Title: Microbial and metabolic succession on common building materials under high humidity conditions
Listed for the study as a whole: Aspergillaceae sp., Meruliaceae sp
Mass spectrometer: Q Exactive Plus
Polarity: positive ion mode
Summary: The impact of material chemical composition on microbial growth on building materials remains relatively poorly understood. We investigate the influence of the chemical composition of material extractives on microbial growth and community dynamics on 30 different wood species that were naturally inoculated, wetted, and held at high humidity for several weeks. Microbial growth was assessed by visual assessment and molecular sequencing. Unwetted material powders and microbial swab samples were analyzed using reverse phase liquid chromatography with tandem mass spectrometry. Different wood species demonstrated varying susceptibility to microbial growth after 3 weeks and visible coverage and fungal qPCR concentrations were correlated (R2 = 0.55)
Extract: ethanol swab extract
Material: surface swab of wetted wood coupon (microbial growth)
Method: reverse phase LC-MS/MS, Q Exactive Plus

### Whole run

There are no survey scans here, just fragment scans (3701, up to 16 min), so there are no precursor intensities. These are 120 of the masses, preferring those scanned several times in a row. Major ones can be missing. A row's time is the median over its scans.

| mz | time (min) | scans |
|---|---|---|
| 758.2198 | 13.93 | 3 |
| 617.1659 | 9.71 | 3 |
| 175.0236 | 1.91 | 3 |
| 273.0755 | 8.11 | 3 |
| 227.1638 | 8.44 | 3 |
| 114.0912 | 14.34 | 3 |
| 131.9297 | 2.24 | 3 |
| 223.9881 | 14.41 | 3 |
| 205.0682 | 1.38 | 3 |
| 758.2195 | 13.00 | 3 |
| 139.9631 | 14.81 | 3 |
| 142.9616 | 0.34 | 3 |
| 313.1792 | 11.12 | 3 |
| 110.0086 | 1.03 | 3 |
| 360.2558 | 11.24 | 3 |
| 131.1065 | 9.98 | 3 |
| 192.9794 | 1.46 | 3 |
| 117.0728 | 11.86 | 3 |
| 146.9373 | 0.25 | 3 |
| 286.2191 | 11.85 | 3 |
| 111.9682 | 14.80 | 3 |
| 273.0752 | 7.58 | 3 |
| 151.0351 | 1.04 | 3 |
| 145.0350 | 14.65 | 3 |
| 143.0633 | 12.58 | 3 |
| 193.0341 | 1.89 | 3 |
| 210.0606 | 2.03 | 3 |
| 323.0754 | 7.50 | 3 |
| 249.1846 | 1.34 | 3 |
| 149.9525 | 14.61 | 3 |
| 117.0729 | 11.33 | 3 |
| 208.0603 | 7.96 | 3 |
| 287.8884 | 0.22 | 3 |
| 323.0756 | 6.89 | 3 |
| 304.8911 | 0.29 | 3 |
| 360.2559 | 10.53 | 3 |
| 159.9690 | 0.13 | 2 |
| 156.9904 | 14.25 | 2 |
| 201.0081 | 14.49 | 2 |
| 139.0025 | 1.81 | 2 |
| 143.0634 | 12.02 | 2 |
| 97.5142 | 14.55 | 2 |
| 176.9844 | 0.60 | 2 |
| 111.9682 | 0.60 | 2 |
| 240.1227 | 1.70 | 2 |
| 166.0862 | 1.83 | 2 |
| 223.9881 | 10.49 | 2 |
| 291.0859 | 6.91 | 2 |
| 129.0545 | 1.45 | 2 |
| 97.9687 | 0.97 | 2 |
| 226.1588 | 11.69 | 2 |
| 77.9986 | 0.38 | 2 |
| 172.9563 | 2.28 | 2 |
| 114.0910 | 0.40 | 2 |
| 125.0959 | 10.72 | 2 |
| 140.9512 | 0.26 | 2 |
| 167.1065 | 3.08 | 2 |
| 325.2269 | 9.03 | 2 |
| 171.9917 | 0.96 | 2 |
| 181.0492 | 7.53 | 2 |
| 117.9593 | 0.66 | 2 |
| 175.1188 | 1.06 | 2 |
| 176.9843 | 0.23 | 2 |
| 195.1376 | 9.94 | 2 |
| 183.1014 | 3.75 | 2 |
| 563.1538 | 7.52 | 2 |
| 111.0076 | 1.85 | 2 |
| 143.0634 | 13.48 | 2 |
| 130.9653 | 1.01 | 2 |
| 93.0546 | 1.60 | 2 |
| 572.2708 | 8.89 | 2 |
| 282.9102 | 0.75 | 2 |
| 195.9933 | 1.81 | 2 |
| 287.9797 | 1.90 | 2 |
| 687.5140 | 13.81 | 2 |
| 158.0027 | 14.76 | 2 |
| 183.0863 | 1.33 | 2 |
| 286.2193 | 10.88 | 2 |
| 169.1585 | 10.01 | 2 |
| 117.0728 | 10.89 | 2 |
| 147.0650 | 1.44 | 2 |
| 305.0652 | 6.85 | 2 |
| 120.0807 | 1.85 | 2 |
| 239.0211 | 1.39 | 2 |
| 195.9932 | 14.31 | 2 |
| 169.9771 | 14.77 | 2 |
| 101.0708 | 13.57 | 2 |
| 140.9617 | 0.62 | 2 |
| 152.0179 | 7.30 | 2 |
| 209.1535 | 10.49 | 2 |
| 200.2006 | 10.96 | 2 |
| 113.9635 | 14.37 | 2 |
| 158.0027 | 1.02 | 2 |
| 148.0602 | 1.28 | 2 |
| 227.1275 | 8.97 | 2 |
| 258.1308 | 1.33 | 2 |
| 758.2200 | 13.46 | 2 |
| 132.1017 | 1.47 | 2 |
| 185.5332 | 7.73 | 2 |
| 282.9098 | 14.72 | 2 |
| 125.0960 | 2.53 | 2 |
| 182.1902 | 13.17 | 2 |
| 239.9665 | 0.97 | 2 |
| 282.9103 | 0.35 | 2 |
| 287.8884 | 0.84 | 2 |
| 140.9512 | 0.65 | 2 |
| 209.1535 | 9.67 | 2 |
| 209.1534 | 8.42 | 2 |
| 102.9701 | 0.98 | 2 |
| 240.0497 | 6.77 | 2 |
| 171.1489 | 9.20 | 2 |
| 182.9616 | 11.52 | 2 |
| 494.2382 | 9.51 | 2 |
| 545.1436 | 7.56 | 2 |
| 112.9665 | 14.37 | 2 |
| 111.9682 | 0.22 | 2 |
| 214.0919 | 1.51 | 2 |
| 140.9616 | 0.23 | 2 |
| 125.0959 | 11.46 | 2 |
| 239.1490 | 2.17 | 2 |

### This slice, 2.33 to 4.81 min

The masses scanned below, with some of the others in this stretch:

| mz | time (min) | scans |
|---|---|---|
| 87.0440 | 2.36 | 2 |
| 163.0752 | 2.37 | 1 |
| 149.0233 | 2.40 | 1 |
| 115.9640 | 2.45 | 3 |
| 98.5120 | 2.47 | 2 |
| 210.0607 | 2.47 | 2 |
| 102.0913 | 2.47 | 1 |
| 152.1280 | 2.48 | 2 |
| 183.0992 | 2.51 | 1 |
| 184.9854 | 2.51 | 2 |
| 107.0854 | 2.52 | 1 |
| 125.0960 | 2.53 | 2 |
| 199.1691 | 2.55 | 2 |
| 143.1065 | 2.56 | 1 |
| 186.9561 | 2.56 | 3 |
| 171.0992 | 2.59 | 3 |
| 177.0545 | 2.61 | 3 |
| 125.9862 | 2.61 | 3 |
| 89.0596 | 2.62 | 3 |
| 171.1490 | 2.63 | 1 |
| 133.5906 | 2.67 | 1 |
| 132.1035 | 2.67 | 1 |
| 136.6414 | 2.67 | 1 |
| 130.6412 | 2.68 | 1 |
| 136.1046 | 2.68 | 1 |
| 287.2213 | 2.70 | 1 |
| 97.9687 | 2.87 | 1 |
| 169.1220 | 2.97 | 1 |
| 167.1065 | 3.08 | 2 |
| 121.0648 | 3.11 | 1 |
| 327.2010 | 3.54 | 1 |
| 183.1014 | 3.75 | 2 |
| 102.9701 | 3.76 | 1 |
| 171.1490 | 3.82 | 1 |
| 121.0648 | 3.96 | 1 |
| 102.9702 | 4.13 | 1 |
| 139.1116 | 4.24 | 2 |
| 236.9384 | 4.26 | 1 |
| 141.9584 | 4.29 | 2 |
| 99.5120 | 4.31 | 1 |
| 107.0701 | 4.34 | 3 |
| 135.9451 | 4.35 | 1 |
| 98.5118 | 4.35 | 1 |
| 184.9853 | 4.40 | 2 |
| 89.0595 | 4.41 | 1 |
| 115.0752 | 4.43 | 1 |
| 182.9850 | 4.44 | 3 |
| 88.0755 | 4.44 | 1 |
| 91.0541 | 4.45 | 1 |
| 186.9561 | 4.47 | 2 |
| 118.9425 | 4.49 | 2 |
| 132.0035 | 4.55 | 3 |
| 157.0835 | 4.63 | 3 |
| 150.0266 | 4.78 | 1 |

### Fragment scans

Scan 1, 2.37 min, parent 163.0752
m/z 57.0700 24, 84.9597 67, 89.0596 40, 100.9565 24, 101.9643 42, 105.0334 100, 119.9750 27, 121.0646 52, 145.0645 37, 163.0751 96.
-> Losses from the precursor: H2O to 145.0645, C2H2O to 121.0646. Ion C10H11O2+, likely [M+H]+ of C10H10O2; structure open.

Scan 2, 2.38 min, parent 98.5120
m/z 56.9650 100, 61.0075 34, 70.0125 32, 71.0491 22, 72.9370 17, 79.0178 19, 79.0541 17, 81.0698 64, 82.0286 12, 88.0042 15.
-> No annotation.

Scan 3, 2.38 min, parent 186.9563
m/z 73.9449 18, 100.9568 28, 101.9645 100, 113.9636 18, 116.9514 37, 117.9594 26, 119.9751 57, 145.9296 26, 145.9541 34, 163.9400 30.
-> Reads as inorganic or metal-containing ion.

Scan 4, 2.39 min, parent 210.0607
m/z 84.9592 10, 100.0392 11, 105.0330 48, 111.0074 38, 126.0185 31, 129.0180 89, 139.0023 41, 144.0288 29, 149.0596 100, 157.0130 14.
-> Assigned ions: 157.0130 C6H5O5+, 144.0288 C5H6NO4+, 129.0180 C5H5O4+, 126.0185 C5H4NO3+, 111.0074 C5H3O3+, 100.0392 C4H6NO2+. Ion formula C6H12NO7+; adduct and structure open.

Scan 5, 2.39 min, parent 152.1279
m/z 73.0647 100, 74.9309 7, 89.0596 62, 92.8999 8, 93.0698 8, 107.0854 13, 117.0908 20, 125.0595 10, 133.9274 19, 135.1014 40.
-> Losses from the precursor: NH3 to 135.1014, H2O + NH3 to 117.0908. [M+NH4]+ of C6H14O3; best candidate, uncertain: 2-(2-Ethoxyethoxy)ethanol, CCOCCOCCO. Class: Organooxygen compounds.
Candidates for C6H14O3 [M+NH4]+, with the chance of each:
  2-(2-Ethoxyethoxy)ethanol, CCOCCOCCO 0.53
  other 0.47

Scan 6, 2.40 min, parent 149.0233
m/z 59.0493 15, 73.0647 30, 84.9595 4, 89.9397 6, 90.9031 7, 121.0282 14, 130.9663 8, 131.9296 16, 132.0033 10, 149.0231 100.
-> Losses from the precursor: CO to 121.0282. Best ion formula, uncertain: C8H5O3+. May be an in-source fragment.

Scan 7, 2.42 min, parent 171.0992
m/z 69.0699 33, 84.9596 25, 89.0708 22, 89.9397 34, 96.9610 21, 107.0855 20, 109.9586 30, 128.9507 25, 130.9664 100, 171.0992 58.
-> Ion formula C7H16NaO3+; adduct and structure open. Another ion of the same compound would help confirm this. Much of the strong signal is not assigned to this ion.

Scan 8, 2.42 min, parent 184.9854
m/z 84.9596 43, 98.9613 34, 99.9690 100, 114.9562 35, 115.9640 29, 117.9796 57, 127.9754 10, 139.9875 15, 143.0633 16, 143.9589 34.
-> Reads as inorganic or metal-containing ion.

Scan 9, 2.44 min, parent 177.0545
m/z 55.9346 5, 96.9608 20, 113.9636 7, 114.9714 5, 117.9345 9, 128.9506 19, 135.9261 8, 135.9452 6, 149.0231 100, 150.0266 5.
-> Losses from the precursor: C2H4 to 149.0231. [M+H-H2O]+ of C10H10O4; best candidate, uncertain: Monoethyl phthalate, CCOC(=O)c1ccccc1C(=O)O.
Candidates for C10H10O4 [M+H-H2O]+, with the chance of each:
  Monoethyl phthalate, CCOC(=O)c1ccccc1C(=O)O 0.52
  other 0.48

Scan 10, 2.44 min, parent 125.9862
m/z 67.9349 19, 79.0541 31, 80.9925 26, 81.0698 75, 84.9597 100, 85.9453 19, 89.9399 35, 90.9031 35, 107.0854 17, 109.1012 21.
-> Unassigned.

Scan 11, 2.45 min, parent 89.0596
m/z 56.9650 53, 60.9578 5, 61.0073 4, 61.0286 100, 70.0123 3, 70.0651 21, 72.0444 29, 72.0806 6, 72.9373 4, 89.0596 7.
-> Losses from the precursor: C2H4 to 61.0286. Small ions: 61.0286 C2H5O2+.

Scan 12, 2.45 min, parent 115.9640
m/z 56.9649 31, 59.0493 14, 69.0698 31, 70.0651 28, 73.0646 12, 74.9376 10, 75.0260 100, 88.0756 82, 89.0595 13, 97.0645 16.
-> No annotation.

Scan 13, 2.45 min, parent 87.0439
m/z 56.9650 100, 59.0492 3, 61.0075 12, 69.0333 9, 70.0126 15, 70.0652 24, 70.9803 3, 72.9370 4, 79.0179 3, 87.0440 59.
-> Small ions: 69.0333 C4H5O+.

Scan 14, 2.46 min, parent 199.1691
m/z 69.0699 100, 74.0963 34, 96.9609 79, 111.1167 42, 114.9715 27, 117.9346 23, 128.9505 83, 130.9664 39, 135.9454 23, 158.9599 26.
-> Peaks explained: 111.1167 C8H15+, 69.0699 C5H9+. Ion C12H23O2+, likely [M+H]+ of C12H22O2; structure open. Much of the strong signal is not assigned to this ion.

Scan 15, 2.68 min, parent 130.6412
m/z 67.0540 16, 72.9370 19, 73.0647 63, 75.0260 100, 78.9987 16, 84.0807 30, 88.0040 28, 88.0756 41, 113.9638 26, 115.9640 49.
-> No confident match or formula.

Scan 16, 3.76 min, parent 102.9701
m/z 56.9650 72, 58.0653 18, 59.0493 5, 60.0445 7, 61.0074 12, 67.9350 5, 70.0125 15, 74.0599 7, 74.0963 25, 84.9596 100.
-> Losses from the precursor: H2O to 84.9596, CH2O2 to 56.9650.

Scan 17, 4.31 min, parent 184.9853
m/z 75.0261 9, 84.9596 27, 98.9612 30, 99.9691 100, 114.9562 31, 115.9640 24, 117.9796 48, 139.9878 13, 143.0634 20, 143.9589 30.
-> Reads as inorganic or metal-containing ion.

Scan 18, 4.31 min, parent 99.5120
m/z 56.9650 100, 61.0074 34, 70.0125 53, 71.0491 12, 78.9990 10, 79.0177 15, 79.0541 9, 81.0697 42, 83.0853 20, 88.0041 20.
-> Not annotated.

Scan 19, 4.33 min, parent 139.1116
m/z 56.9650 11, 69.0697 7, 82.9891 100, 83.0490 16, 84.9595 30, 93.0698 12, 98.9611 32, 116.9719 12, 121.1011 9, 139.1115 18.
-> Losses from the precursor: C2H6O to 93.0698, C4H8 to 83.0490. Peaks explained: 93.0698 C7H9+, 83.0490 C5H7O+. Ion formula C9H15O+; adduct and structure open. Much of the strong signal is not assigned to this ion.

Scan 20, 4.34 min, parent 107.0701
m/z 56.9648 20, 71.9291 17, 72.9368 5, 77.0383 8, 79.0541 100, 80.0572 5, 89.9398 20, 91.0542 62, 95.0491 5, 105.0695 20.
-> Ion formula C4H11O3+; adduct and structure open. A better scan would help confirm this. Much of the strong signal is not assigned to this ion.

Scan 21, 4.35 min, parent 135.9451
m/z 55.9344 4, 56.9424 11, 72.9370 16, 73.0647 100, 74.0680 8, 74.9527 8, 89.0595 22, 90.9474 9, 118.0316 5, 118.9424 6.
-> Not annotated.

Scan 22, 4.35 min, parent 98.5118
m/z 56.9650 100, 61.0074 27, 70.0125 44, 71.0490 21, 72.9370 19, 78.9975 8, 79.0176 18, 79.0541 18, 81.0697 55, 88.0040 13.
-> Not annotated.

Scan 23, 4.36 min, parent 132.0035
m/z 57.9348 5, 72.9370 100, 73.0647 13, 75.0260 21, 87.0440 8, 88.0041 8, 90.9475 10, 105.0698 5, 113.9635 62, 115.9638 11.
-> No confident match or formula.

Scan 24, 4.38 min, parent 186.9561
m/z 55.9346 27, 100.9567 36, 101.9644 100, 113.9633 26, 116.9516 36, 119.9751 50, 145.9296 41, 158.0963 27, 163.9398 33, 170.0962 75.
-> Reads as inorganic or metal-containing ion.

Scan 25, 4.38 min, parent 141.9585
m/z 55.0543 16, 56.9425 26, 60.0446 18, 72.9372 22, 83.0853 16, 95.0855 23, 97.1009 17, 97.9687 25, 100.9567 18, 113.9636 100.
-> Reads as iron adduct ion (FeC3H4NO2+).

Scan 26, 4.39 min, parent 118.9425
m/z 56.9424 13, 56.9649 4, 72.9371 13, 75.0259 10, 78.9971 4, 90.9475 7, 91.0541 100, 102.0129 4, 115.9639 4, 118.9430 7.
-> Losses from the precursor: CH2O2 to 72.9371.

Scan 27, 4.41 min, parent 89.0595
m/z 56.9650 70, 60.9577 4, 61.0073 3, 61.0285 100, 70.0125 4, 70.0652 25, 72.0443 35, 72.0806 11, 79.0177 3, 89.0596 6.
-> Losses from the precursor: C2H4 to 61.0285. Small ions: 61.0285 C2H5O2+.

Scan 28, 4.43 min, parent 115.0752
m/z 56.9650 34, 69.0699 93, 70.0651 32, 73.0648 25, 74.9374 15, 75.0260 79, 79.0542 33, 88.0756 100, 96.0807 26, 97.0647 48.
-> Losses from the precursor: H2O to 97.0647, 2 H2O to 79.0542, C2H2O to 73.0648, CH2O2 to 69.0699. Small ions: 97.0647 C6H9O+, 73.0648 C4H9O+, 70.0651 C4H8N+, 69.0699 C5H9+.

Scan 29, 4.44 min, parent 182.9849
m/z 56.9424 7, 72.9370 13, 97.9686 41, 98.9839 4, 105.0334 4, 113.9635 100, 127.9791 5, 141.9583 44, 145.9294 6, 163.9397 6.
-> Reads as inorganic or metal-containing ion.

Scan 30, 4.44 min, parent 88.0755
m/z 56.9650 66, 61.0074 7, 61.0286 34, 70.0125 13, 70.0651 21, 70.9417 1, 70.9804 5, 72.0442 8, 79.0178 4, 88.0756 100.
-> Losses from the precursor: H2O to 70.0651. Assigned product ions: 72.0442 C3H6NO+, 70.0651 C4H8N+. Ion C4H10NO+, likely [M+H]+ of C4H9NO; structure open.

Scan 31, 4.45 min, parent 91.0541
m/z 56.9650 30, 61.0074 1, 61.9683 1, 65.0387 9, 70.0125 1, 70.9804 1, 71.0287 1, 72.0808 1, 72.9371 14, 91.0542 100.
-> Best ion formula, uncertain: C7H7+.

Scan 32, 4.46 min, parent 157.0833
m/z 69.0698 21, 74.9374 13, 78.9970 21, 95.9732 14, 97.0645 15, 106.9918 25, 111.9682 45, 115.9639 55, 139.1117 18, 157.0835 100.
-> Ion formula C6H14NaO3+; adduct and structure open. Another ion of the same compound would help confirm this. Much of the strong signal is not assigned to this ion.

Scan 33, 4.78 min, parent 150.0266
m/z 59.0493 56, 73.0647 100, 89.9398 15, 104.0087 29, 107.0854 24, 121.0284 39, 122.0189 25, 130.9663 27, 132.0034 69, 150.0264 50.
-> Unassigned.

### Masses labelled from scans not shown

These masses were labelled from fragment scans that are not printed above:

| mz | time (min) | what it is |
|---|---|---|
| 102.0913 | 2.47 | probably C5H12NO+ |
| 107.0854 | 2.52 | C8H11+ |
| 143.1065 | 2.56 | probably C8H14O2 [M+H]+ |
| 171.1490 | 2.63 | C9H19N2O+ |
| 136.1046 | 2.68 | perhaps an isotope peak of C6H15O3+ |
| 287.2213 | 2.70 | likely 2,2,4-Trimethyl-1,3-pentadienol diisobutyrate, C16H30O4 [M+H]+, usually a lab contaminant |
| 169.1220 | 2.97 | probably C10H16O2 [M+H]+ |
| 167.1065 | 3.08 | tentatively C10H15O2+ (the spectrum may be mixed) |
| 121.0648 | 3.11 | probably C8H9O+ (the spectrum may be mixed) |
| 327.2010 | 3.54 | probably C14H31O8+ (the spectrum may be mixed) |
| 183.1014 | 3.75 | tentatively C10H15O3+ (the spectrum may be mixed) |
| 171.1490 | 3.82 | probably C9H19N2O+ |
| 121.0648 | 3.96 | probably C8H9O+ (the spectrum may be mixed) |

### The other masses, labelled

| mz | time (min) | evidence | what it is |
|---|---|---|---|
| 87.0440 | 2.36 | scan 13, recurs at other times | no label (perhaps background, or a peak's tail) |
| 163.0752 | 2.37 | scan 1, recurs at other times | probably C10H10O2 [M+H]+ (perhaps background, or a peak's tail) |
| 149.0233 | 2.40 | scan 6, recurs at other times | tentatively C8H5O3+ (perhaps background, or a peak's tail) |
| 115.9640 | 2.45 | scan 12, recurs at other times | no label (perhaps background, or a peak's tail) |
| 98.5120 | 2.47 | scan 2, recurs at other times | no label (perhaps background, or a peak's tail) |
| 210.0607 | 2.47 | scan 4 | C6H12NO7+ |
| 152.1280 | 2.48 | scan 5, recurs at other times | tentatively 2-(2-Ethoxyethoxy)ethanol, C6H14O3 [M+NH4]+, usually a lab contaminant (perhaps background, or a peak's tail) |
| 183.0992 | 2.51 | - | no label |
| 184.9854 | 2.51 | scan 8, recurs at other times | probably an inorganic or metal-containing ion (perhaps background, or a peak's tail) |
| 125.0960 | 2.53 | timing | probably [M+H-H2O]+ of the molecule that gives 143.1065 (C8H14O2) |
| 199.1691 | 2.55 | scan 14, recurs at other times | probably C12H22O2 [M+H]+ (the spectrum may be mixed) (perhaps background, or a peak's tail) |
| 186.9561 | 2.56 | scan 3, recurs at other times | probably an inorganic or metal-containing ion (perhaps background, or a peak's tail) |
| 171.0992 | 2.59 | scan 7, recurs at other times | probably C7H16NaO3+ (the spectrum may be mixed) (perhaps background, or a peak's tail) |
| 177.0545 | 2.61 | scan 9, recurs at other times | tentatively Monoethyl phthalate, C10H10O4 [M+H-H2O]+, usually a lab contaminant (perhaps background, or a peak's tail) |
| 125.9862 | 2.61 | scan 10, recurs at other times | no label (perhaps background, or a peak's tail) |
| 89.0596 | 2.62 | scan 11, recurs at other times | no label (perhaps background, or a peak's tail) |
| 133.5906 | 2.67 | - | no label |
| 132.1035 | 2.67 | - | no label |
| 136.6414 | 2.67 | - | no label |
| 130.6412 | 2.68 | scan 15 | no label |
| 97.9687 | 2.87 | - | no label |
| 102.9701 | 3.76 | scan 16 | no label |
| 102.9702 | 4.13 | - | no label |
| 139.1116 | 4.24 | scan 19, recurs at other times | probably C9H15O+ (the spectrum may be mixed) (perhaps background, or a peak's tail) |
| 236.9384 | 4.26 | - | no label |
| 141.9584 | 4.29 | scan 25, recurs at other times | probably an iron adduct ion (perhaps background, or a peak's tail) |
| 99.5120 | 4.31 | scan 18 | no label |
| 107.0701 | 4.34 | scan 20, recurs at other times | probably C4H11O3+ (the spectrum may be mixed) (perhaps background, or a peak's tail) |
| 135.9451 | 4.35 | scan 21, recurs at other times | no label (perhaps background, or a peak's tail) |
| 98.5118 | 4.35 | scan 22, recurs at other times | no label (perhaps background, or a peak's tail) |
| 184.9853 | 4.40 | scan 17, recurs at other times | probably an inorganic or metal-containing ion (perhaps background, or a peak's tail) |
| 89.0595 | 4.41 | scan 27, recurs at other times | no label (perhaps background, or a peak's tail) |
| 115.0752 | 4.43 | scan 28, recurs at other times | no label (perhaps background, or a peak's tail) |
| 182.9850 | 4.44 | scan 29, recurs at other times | probably an inorganic or metal-containing ion (perhaps background, or a peak's tail) |
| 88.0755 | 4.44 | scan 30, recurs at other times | probably C4H9NO [M+H]+ (perhaps background, or a peak's tail) |
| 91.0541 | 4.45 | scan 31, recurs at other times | tentatively C7H7+ (perhaps background, or a peak's tail) |
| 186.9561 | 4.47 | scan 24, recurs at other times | probably an inorganic or metal-containing ion (perhaps background, or a peak's tail) |
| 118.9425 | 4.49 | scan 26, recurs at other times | no label (perhaps background, or a peak's tail) |
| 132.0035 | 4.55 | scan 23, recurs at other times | no label (perhaps background, or a peak's tail) |
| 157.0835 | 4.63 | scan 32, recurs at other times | probably C6H14NaO3+ (the spectrum may be mixed) (perhaps background, or a peak's tail) |
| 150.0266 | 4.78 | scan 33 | no label |

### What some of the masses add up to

- At 2.56 min, 2 masses probably come from one molecule, C8H14O2: 143.1065 [M+H]+ and 125.0960 [M+H-H2O]+.